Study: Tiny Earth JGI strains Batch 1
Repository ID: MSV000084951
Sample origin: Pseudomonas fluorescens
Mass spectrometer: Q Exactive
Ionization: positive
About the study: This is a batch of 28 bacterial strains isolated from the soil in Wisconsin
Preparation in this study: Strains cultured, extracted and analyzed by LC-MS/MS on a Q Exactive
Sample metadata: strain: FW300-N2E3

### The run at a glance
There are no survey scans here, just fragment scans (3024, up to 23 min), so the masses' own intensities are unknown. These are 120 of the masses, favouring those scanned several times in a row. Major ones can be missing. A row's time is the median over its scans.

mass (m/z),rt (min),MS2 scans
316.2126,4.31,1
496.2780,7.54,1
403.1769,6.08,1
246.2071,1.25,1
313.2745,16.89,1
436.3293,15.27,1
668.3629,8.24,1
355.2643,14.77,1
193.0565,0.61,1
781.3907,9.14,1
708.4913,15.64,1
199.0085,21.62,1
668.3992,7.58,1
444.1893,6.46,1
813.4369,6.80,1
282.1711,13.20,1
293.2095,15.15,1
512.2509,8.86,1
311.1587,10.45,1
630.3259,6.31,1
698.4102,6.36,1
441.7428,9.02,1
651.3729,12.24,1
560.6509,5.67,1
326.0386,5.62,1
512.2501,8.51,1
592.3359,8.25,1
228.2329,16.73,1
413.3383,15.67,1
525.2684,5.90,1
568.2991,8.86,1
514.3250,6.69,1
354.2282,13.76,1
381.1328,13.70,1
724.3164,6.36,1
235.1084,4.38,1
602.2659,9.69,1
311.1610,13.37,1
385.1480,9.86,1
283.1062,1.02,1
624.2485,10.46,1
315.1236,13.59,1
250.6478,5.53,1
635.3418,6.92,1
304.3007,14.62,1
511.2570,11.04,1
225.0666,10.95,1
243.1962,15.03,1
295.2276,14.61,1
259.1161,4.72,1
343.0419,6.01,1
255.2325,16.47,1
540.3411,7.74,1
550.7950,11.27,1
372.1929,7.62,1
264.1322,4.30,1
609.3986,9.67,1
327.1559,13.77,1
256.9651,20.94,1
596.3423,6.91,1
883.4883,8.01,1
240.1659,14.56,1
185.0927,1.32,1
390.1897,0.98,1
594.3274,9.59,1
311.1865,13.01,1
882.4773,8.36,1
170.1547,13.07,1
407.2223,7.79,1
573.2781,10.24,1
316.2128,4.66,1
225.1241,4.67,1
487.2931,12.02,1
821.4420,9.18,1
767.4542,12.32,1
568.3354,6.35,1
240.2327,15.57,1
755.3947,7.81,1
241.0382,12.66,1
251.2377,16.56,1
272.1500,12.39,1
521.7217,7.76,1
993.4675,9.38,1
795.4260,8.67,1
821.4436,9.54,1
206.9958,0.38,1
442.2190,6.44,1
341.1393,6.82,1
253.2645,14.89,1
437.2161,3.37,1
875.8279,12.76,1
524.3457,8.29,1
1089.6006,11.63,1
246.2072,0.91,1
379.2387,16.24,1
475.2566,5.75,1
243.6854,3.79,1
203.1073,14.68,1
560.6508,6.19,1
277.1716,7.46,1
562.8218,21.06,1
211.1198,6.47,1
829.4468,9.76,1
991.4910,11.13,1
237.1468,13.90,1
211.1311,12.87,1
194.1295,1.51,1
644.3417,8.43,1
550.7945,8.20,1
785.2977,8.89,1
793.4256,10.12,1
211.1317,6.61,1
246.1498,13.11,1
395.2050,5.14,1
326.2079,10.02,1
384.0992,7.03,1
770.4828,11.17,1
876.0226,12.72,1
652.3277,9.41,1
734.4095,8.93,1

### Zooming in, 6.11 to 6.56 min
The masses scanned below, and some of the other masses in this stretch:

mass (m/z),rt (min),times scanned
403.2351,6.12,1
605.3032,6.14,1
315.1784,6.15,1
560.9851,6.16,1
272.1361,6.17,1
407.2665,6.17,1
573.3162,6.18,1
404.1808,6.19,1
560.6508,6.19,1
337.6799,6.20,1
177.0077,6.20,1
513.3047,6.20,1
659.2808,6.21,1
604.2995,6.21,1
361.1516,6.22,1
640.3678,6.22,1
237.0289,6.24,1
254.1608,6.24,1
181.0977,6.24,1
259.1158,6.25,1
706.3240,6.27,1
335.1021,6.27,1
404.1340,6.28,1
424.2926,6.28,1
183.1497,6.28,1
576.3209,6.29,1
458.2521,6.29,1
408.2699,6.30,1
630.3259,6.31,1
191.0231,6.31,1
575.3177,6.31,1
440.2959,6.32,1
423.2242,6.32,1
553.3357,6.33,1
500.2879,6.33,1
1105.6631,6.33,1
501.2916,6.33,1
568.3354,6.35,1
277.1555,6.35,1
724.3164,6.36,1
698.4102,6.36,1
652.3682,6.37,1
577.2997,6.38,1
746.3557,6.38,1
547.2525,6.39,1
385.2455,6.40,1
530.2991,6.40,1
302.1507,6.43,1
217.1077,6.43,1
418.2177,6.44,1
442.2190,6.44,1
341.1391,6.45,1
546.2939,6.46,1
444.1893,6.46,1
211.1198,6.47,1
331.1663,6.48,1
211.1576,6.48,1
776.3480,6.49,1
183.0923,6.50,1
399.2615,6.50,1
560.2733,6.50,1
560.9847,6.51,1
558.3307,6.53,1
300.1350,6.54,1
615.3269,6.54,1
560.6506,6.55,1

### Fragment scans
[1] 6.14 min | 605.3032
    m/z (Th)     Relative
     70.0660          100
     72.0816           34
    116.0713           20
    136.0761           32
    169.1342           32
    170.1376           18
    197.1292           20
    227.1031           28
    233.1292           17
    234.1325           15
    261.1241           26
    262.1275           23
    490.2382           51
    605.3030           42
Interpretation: Tentatively beta-casochemotide-1, CC(C)C(NC(=O)C1CCCN1C(=O)C(N)Cc1ccc(O)cc1)C(=O)NC(CCC(=O)O)C(=O)N1CCCC1C(=O)O or a related isomer (C29H41N5O9, [M+H]+). Likely class: Polypeptides. The selected precursor is its M+1 isotope peak.

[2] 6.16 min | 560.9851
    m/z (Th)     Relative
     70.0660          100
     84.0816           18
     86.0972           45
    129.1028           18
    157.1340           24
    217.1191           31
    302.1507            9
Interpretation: Small ions: 157.1340 C8H17N2O+, 129.1028 C6H13N2O+, 86.0972 C5H12N+, 84.0816 C5H10N+. Possible markers: 86.0972 (leucine or isoleucine immonium), 84.0816 (lysine or pipecolate immonium).

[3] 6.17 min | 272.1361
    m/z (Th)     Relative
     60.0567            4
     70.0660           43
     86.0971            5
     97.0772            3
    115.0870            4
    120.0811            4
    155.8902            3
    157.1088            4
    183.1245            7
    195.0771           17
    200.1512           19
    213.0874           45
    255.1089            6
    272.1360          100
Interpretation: Best ion formula, uncertain: C10H18N5O4+. Likely class: Carboxylic acids and derivatives.
Assigned peaks: m/z 272.1360 C10H18N5O4+ precursor; m/z 255.1089 C10H15N4O4+ (NH3 lost); m/z 213.0874 C9H13N2O4+ (CH5N3 lost); m/z 200.1512 C8H18N5O+ (C2O3 lost); m/z 195.0771 C9H11N2O3+ (CH7N3O lost); m/z 183.1245 C8H15N4O+ (C2H3NO3 lost); m/z 157.1088 C6H13N4O+; m/z 120.0811 C8H10N+; m/z 115.0870 C5H11N2O+; m/z 97.0772 C5H9N2+; m/z 86.0971 C5H12N+; m/z 70.0660 C4H8N+

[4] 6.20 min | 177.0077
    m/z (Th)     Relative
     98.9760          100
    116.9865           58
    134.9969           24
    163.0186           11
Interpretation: Likely calcium adduct ion: CaC4H9O5+.

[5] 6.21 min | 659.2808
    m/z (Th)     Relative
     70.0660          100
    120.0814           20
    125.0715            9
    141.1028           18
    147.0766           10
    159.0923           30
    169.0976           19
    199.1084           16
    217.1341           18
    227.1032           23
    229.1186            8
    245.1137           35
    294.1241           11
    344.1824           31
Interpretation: Likely NC(=O)CCC(NC(=O)C(CC(=O)O)NC(=O)C(Cc1c[nH]c2ccccc12)NC(=O)C1CCCN1C(=O)C(N)CC(N)=O)C(=O)O or a close isomer (C29H38N8O10, [M+H]+). Likely class: Polypeptides.
Assigned peaks: m/z 344.1824 C15H26N3O6+; m/z 294.1241 C17H16N3O2+; m/z 245.1137 C10H17N2O5+; m/z 229.1186 C10H17N2O4+; m/z 227.1032 C10H15N2O4+; m/z 217.1341 C13H17N2O+; m/z 199.1084 C9H15N2O3+; m/z 169.0976 C8H13N2O2+; m/z 159.0923 C10H11N2+; m/z 147.0766 C5H11N2O3+; m/z 141.1028 C7H13N2O+; m/z 125.0715 C6H9N2O+; m/z 120.0814 C8H10N+; m/z 70.0660 C4H8N+

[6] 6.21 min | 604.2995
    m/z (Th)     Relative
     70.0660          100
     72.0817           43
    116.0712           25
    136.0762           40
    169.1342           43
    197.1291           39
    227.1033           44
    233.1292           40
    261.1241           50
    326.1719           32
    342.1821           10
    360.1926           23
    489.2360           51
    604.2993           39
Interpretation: Likely beta-casochemotide-1, CC(C)C(NC(=O)C1CCCN1C(=O)C(N)Cc1ccc(O)cc1)C(=O)NC(CCC(=O)O)C(=O)N1CCCC1C(=O)O or a close isomer (C29H41N5O9, [M+H]+). Likely class: Polypeptides.
Assigned peaks: m/z 604.2993 C29H42N5O9+ precursor; m/z 489.2360 C24H33N4O7+; m/z 360.1926 C19H26N3O4+; m/z 342.1821 C19H24N3O3+; m/z 326.1719 C15H24N3O5+; m/z 261.1241 C14H17N2O3+; m/z 233.1292 C13H17N2O2+; m/z 227.1033 C10H15N2O4+; m/z 197.1291 C10H17N2O2+; m/z 169.1342 C9H17N2O+; m/z 136.0762 C8H10NO+; m/z 116.0712 C5H10NO2+; m/z 72.0817 C4H10N+; m/z 70.0660 C4H8N+

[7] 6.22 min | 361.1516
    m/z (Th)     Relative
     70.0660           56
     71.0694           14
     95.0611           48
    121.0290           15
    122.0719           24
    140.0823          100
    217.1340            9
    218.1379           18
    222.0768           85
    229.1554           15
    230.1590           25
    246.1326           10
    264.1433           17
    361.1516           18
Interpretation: Small ions: 140.0823 C6H10N3O+, 122.0719 C6H8N3+, 95.0611 C5H7N2+.

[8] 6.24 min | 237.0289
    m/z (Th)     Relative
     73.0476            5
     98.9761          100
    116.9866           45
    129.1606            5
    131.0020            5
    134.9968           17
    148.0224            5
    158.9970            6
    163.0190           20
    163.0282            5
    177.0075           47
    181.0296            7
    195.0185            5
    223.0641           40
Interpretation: Likely calcium adduct ion: CaC7H12NO4Na+. A better scan would help confirm this.

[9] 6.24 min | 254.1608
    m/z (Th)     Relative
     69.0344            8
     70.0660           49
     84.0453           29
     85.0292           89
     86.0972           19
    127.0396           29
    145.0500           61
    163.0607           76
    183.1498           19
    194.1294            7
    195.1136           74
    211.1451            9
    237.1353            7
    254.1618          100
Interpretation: Composition C10H24NO6+; not identified further.

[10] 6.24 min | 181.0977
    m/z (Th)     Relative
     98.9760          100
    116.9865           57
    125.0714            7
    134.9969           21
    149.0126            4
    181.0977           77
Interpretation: Best ion formula, uncertain: C9H13N2O2+. Possibly formed in the source. Some main peaks are unassigned, so the spectrum may be mixed.

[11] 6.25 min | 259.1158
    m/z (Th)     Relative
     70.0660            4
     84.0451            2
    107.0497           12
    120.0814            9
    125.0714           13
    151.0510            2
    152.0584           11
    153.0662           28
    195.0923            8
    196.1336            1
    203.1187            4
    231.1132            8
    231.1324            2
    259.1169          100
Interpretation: Small ions: 153.0662 C7H9N2O2+, 125.0714 C6H9N2O+, 120.0814 C8H10N+, 107.0497 C7H7O+, 84.0451 C4H6NO+. Possible markers: 120.0814 (phenylalanine immonium). Tentative formulas, best first: C8H15N6O4+, score 0.19.

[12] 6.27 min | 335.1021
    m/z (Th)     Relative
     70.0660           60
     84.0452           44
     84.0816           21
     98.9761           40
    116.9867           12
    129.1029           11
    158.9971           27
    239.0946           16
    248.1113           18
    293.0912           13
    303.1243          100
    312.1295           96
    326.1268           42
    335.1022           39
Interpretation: Likely calcium adduct ion: CaC13H22NO5Na+.

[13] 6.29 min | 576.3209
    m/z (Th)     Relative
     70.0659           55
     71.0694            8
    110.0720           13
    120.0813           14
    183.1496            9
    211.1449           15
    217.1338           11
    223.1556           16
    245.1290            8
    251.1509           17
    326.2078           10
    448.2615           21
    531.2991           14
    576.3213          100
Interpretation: Likely formula C26H44N6O7 ([M+Na]+, ion C26H44N6NaO7+). The selected precursor is its M+1 isotope peak.

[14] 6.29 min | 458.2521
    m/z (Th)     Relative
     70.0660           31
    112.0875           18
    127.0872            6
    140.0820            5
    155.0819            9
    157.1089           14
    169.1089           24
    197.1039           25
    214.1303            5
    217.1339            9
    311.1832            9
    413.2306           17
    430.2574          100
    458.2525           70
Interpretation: Best ion formula, uncertain: C22H32N7O4+. Likely class: Carboxylic acids and derivatives.
Assigned peaks: m/z 458.2525 C22H32N7O4+ precursor; m/z 430.2574 C21H32N7O3+ (CO lost); m/z 413.2306 C21H29N6O3+ (CH3NO lost); m/z 311.1832 C13H23N6O3+; m/z 217.1339 C13H17N2O+; m/z 214.1303 C8H16N5O2+; m/z 197.1039 C8H13N4O2+; m/z 169.1089 C7H13N4O+; m/z 157.1089 C6H13N4O+; m/z 155.0819 C7H11N2O2+; m/z 140.0820 C6H10N3O+; m/z 127.0872 C6H11N2O+; m/z 112.0875 C5H10N3+; m/z 70.0660 C4H8N+
Chance of each structure for C22H31N7O4 [M+H]+: N=C(N)NCCCC1NC(=O)CNC(=O)C2CCCN2C(=O)C(Cc2ccccc2)NC1=O (in silico) (8%); N=C(N)NCCCC1NC(=O)C(Cc2ccccc2)NC(=O)C2CCCN2C(=O)CNC1=O (in silico) (4%); other (88%)

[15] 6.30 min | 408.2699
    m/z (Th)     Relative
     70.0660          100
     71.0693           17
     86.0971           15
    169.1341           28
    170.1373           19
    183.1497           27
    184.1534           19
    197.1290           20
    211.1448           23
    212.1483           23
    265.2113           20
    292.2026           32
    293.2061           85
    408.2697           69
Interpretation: Best ion formula, uncertain: C21H35N4O4+. The selected precursor is its M+1 isotope peak.

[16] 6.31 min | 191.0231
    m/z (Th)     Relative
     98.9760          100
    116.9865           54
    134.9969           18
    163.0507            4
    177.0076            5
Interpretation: Likely calcium adduct ion: CaC5H11O5+.

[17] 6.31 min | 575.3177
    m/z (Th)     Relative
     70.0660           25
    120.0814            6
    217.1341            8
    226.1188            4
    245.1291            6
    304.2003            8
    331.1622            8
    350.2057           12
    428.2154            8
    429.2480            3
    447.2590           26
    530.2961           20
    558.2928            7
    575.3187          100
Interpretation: Tentatively CC(C)CC(N)C(=O)N1CCCC1C(=O)NC(C(=O)N1CCCC1C(=O)NC(CCC(N)=O)C(=O)O)C(C)C or a related isomer (C26H44N6O7, [M+Na]+).
Assigned peaks: m/z 575.3187 C26H44N6NaO7+ precursor; m/z 558.2928 C26H41N5NaO7+ (NH3 lost); m/z 530.2961 C25H41N5NaO6+ (CH3NO lost); m/z 428.2154 C18H30N5O7+; m/z 331.1622 C13H23N4O6+; m/z 304.2003 C15H27N3NaO2+; m/z 245.1291 C14H17N2O2+; m/z 226.1188 C10H16N3O3+; m/z 217.1341 C13H17N2O+; m/z 120.0814 C8H10N+; m/z 70.0660 C4H8N+
Chance of each structure for C26H44N6O7 [M+Na]+: CC(C)CC(N)C(=O)N1CCCC1C(=O)NC(C(=O)N1CCCC1C(=O)NC(CCC(N)=O)C(=O)O)C(C)C (30%); CCC(C)C(N)C(=O)N1CCCC1C(=O)NC(C(=O)N1CCCC1C(=O)NC(CCC(N)=O)C(=O)O)C(C)C (in silico) (5%); other (65%)

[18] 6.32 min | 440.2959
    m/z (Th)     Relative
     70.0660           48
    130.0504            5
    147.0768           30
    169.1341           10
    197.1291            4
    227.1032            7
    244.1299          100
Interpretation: Likely formula C22H38N4O5 ([M+H]+, ion C22H39N4O5+). The selected precursor is its M+1 isotope peak.

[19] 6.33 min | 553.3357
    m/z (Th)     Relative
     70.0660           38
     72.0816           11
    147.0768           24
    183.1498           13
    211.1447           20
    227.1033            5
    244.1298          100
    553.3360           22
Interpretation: Tentatively CC(C)CC(N)C(=O)N1CCCC1C(=O)NC(C(=O)N1CCCC1C(=O)NC(CCC(N)=O)C(=O)O)C(C)C or a related isomer (C26H44N6O7, [M+H]+).
Assigned peaks: m/z 553.3360 C26H45N6O7+ precursor; m/z 244.1298 C10H18N3O4+; m/z 227.1033 C10H15N2O4+; m/z 211.1447 C11H19N2O2+; m/z 183.1498 C10H19N2O+; m/z 147.0768 C5H11N2O3+; m/z 72.0816 C4H10N+; m/z 70.0660 C4H8N+
Chance of each structure for C26H44N6O7 [M+H]+: CC(C)CC(N)C(=O)N1CCCC1C(=O)NC(C(=O)N1CCCC1C(=O)NC(CCC(N)=O)C(=O)O)C(C)C (33%); other (67%)

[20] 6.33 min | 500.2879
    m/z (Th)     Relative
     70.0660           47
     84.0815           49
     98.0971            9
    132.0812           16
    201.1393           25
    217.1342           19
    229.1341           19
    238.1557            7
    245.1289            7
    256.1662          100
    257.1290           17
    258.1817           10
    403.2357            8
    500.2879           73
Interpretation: Best ion formula, uncertain: C26H38N5O5+.
Assigned peaks: m/z 500.2879 C26H38N5O5+ precursor; m/z 403.2357 C21H31N4O4+ (C5H7NO lost); m/z 258.1817 C12H24N3O3+; m/z 257.1290 C15H17N2O2+; m/z 256.1662 C12H22N3O3+; m/z 245.1289 C14H17N2O2+; m/z 238.1557 C12H20N3O2+; m/z 229.1341 C14H17N2O+; m/z 217.1342 C13H17N2O+; m/z 201.1393 C13H17N2+; m/z 132.0812 C9H10N+; m/z 98.0971 C6H12N+; m/z 84.0815 C5H10N+; m/z 70.0660 C4H8N+

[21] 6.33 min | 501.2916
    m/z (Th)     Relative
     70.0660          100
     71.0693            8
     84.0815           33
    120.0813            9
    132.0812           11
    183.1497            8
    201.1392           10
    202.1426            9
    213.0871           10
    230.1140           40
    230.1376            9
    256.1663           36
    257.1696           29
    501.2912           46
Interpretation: Small ions: 132.0812 C9H10N+, 120.0813 C8H10N+, 84.0815 C5H10N+. Possible markers: 84.0815 (lysine or pipecolate immonium).

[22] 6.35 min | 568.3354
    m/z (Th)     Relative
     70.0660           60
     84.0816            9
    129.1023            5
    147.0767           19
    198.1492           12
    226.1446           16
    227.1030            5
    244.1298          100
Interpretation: Small ions: 147.0767 C5H11N2O3+, 84.0816 C5H10N+.

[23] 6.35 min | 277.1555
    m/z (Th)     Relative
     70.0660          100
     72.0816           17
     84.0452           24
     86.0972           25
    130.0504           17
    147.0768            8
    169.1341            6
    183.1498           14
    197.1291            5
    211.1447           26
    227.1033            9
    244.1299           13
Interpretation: Tentatively Cyclo(Tyr-Leu), CC(C)CC1NC(=O)C(Cc2ccc(O)cc2)NC1=O or a related isomer (C15H20N2O3, [M+H]+).
Assigned peaks: m/z 211.1447 C11H19N2O2+ (C4H2O lost); m/z 197.1291 C10H17N2O2+ (C5H4O lost); m/z 169.1341 C9H17N2O+; m/z 147.0768 C5H11N2O3+; m/z 130.0504 C5H8NO3+; m/z 86.0972 C5H12N+; m/z 84.0452 C4H6NO+; m/z 72.0816 C4H10N+; m/z 70.0660 C4H8N+
Chance of each structure for C15H20N2O3 [M+H]+: Cyclo(Tyr-Leu), CC(C)CC1NC(=O)C(Cc2ccc(O)cc2)NC1=O (19%); CCC(C)C1NC(=O)C(Cc2ccc(O)cc2)NC1=O (13%); other (68%)

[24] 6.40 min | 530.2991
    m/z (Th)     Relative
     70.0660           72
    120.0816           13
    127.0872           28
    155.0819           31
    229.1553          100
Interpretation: Likely formula C27H39N5O6 ([M+H]+, ion C27H40N5O6+). Likely class: Polypeptides.
Assigned peaks: m/z 229.1553 C11H21N2O3+; m/z 155.0819 C7H11N2O2+; m/z 127.0872 C6H11N2O+; m/z 120.0816 C8H10N+; m/z 70.0660 C4H8N+
Chance of each structure for C27H39N5O6 [M+H]+: CCC(C)C(NC(=O)C1CCCN1C(=O)C(Cc1ccccc1)NC(=O)C1CCCN1C(=O)CN)C(=O)O (49%); CC(C)CC(NC(=O)C1CCCN1C(=O)C(Cc1ccccc1)NC(=O)C1CCCN1C(=O)CN)C(=O)O (21%); other (30%)

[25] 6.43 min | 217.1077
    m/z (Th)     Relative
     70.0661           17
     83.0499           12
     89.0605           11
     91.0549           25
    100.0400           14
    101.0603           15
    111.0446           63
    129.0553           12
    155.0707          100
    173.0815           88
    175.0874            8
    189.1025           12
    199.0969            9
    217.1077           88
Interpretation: Ion C10H17O5+; neutral C10H16O5, RDBE 3; structure open.
Assigned peaks: m/z 217.1077 C10H17O5+ precursor; m/z 199.0969 C10H15O4+ (H2O lost); m/z 173.0815 C8H13O4+ (C2H4O lost); m/z 155.0707 C8H11O3+ (C2H6O2 lost); m/z 129.0553 C6H9O3+ (C4H8O2 lost); m/z 111.0446 C6H7O2+; m/z 101.0603 C5H9O2+; m/z 91.0549 C7H7+; m/z 89.0605 C4H9O2+; m/z 83.0499 C5H7O+

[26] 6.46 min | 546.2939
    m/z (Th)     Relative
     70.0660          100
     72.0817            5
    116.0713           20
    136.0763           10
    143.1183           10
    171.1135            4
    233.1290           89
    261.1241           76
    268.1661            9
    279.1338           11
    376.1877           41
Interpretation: Likely formula C27H39N5O7 ([M+H]+, ion C27H40N5O7+). Likely class: Polypeptides.
Assigned peaks: m/z 376.1877 C19H26N3O5+; m/z 279.1338 C12H17N5O3+•; m/z 268.1661 C13H22N3O3+; m/z 261.1241 C14H17N2O3+; m/z 233.1290 C13H17N2O2+; m/z 171.1135 C8H15N2O2+; m/z 143.1183 C7H15N2O+; m/z 136.0763 C8H10NO+; m/z 116.0713 C5H10NO2+; m/z 72.0817 C4H10N+; m/z 70.0660 C4H8N+
Chance of each structure for C27H39N5O7 [M+H]+: CC(N)C(=O)NC(C(=O)N1CCCC1C(=O)NC(Cc1ccc(O)cc1)C(=O)N1CCCC1C(=O)O)C(C)C (52%); other (48%)

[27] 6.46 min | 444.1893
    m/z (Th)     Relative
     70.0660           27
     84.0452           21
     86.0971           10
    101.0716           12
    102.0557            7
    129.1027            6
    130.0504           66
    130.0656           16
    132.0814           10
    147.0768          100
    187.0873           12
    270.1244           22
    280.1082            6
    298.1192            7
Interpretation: Likely formula C21H25N5O6 ([M+H]+, ion C21H26N5O6+). Likely class: Carboxylic acids and derivatives.
Assigned peaks: m/z 298.1192 C16H16N3O3+; m/z 280.1082 C16H14N3O2+; m/z 270.1244 C15H16N3O2+; m/z 187.0873 C11H11N2O+; m/z 147.0768 C5H11N2O3+; m/z 132.0814 C9H10N+; m/z 130.0656 C9H8N+; m/z 130.0504 C5H8NO3+; m/z 129.1027 C6H13N2O+; m/z 102.0557 C4H8NO2+; m/z 101.0716 C4H9N2O+; m/z 86.0971 C5H12N+; m/z 84.0452 C4H6NO+; m/z 70.0660 C4H8N+
Chance of each structure for C21H25N5O6 [M+H]+: NC(=O)CCC(NC(=O)C(Cc1c[nH]c2ccccc12)NC(=O)C1CCC(=O)N1)C(=O)O (in silico) (19%); other (81%)

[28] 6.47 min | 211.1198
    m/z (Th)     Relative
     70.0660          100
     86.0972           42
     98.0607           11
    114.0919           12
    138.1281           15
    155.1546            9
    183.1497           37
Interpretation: Small ions: 138.1281 C9H16N+, 114.0919 C6H12NO+, 98.0607 C5H8NO+, 86.0972 C5H12N+. Possible markers: 86.0972 (leucine or isoleucine immonium).

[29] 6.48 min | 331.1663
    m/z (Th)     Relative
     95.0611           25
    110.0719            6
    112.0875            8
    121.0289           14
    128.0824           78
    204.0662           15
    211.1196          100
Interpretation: Small ions: 128.0824 C5H10N3O+, 112.0875 C5H10N3+, 110.0719 C5H8N3+, 95.0611 C5H7N2+.

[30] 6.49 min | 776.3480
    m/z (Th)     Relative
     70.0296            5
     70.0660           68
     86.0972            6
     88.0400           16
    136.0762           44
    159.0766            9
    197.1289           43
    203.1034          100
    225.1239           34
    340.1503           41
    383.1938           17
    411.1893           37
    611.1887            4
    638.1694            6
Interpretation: Likely formula C35H49N7O13 ([M+H]+, ion C35H50N7O13+). Likely class: Polypeptides.
Assigned peaks: m/z 411.1893 C18H27N4O7+; m/z 340.1503 C13H20N6O5+•; m/z 225.1239 C11H17N2O3+; m/z 203.1034 C8H15N2O4+; m/z 197.1289 C10H17N2O2+; m/z 159.0766 C6H11N2O3+; m/z 136.0762 C8H10NO+; m/z 88.0400 C3H6NO2+; m/z 86.0972 C5H12N+; m/z 70.0660 C4H8N+; m/z 70.0296 C3H4NO+
Chance of each structure for C35H49N7O13 [M+H]+: CC(C)CC(NC(=O)C1CCC(=O)N1)C(=O)NC(CC(=O)O)C(=O)NC(C)C(=O)NC(Cc1ccc(O)cc1)C(=O)N1CCCC1C(=O)NC(CO)C(=O)O (in silico) (13%); CCC(C)C(NC(=O)C1CCC(=O)N1)C(=O)NC(CC(=O)O)C(=O)NC(C)C(=O)NC(Cc1ccc(O)cc1)C(=O)N1CCCC1C(=O)NC(CO)C(=O)O (in silico) (5%); other (82%)

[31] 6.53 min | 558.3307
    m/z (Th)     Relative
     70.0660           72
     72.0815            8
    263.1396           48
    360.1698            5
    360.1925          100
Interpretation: Tentatively CC(C)C(N)C(=O)NC(C(=O)N1CCCC1C(=O)N1CCCC1C(=O)NC(Cc1ccccc1)C(=O)O)C(C)C or a related isomer (C29H43N5O6, [M+H]+). Likely class: Polypeptides.
Assigned peaks: m/z 360.1925 C19H26N3O4+; m/z 263.1396 C14H19N2O3+; m/z 72.0815 C4H10N+; m/z 70.0660 C4H8N+

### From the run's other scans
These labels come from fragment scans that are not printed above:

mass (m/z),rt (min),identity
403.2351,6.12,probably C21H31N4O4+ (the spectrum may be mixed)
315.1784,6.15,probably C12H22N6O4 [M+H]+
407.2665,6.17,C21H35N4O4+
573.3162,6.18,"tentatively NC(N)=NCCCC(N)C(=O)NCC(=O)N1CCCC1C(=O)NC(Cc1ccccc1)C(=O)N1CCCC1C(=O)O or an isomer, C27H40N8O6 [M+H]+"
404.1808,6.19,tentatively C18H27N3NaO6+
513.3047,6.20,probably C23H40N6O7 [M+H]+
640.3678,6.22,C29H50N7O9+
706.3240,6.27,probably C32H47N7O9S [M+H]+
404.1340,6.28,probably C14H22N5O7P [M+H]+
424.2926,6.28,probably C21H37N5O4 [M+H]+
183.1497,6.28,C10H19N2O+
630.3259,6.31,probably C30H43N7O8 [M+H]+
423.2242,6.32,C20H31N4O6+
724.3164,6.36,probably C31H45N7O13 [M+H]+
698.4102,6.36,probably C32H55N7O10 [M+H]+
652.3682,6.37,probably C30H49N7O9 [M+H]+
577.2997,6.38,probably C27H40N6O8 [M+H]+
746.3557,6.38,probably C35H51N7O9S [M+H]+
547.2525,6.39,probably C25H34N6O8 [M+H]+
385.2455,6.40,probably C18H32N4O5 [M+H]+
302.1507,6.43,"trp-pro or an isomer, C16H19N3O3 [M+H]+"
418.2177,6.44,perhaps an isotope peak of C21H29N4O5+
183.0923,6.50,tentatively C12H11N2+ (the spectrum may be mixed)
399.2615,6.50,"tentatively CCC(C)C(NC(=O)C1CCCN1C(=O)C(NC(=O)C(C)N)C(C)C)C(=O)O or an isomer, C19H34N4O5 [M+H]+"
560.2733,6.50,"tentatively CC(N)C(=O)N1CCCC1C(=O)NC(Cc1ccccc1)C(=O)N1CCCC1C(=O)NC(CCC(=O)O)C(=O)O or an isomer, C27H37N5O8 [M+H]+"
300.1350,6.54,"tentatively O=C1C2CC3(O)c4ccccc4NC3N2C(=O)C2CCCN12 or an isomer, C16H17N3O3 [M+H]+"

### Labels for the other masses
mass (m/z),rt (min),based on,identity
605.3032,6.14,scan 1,perhaps an isotope peak of C29H42N5O9+
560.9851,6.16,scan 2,no label
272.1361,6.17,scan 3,tentatively C10H18N5O4+
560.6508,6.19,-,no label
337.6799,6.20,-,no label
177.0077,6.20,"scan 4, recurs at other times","probably a calcium adduct ion (perhaps background, or a peak's tail)"
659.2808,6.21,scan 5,"likely NC(=O)CCC(NC(=O)C(CC(=O)O)NC(=O)C(Cc1c[nH]c2ccccc12)NC(=O)C1CCCN1C(=O)C(N)CC(N)=O)C(=O)O or an isomer, C29H38N8O10 [M+H]+"
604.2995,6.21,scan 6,"likely beta-casochemotide-1 or an isomer, C29H41N5O9 [M+H]+"
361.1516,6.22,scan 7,no label
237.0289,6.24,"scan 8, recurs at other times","probably a calcium adduct ion (perhaps background, or a peak's tail)"
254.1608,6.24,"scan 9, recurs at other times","probably C10H24NO6+ (perhaps background, or a peak's tail)"
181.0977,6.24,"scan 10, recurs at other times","tentatively C9H13N2O2+ (the spectrum may be mixed) (perhaps background, or a peak's tail)"
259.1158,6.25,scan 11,no label
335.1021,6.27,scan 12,probably a calcium adduct ion
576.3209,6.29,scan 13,perhaps an isotope peak of C26H44N6NaO7+
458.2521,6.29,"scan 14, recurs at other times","tentatively C22H32N7O4+ (perhaps background, or a peak's tail)"
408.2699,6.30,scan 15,perhaps an isotope peak of C21H35N4O4+
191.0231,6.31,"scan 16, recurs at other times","probably a calcium adduct ion (perhaps background, or a peak's tail)"
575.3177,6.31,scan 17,"tentatively CC(C)CC(N)C(=O)N1CCCC1C(=O)NC(C(=O)N1CCCC1C(=O)NC(CCC(N)=O)C(=O)O)C(C)C or an isomer, C26H44N6O7 [M+Na]+"
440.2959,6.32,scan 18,perhaps an isotope peak of C22H39N4O5+
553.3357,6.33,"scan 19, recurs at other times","tentatively CC(C)CC(N)C(=O)N1CCCC1C(=O)NC(C(=O)N1CCCC1C(=O)NC(CCC(N)=O)C(=O)O)C(C)C or an isomer, C26H44N6O7 [M+H]+ (perhaps background, or a peak's tail)"
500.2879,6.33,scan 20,tentatively C26H38N5O5+
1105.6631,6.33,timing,probably [2M+H]+ of the molecule that gives 575.3177 (C26H44N6O7)
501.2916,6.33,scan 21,no label
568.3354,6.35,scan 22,no label
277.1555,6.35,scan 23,"tentatively Cyclo(Tyr-Leu) or an isomer, C15H20N2O3 [M+H]+"
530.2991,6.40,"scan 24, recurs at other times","probably C27H39N5O6 [M+H]+ (perhaps background, or a peak's tail)"
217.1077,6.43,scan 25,C10H17O5+
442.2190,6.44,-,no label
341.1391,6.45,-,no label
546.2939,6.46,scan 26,probably C27H39N5O7 [M+H]+
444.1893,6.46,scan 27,probably C21H25N5O6 [M+H]+
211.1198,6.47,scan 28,no label
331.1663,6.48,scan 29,no label
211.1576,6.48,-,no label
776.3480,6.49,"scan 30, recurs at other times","probably C35H49N7O13 [M+H]+ (perhaps background, or a peak's tail)"
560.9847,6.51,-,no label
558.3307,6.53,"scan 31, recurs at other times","tentatively CC(C)C(N)C(=O)NC(C(=O)N1CCCC1C(=O)N1CCCC1C(=O)NC(Cc1ccccc1)C(=O)O)C(C)C or an isomer, C29H43N5O6 [M+H]+ (perhaps background, or a peak's tail)"
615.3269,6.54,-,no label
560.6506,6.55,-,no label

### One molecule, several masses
- At 6.31 min, 2 masses probably come from one molecule, tentatively CC(C)CC(N)C(=O)N1CCCC1C(=O)NC(C(=O)N1CCCC1C(=O)NC(CCC(N)=O)C(=O)O)C(C)C or an isomer (C26H44N6O7): 575.3177 [M+Na]+ and 1105.6631 [2M+H]+.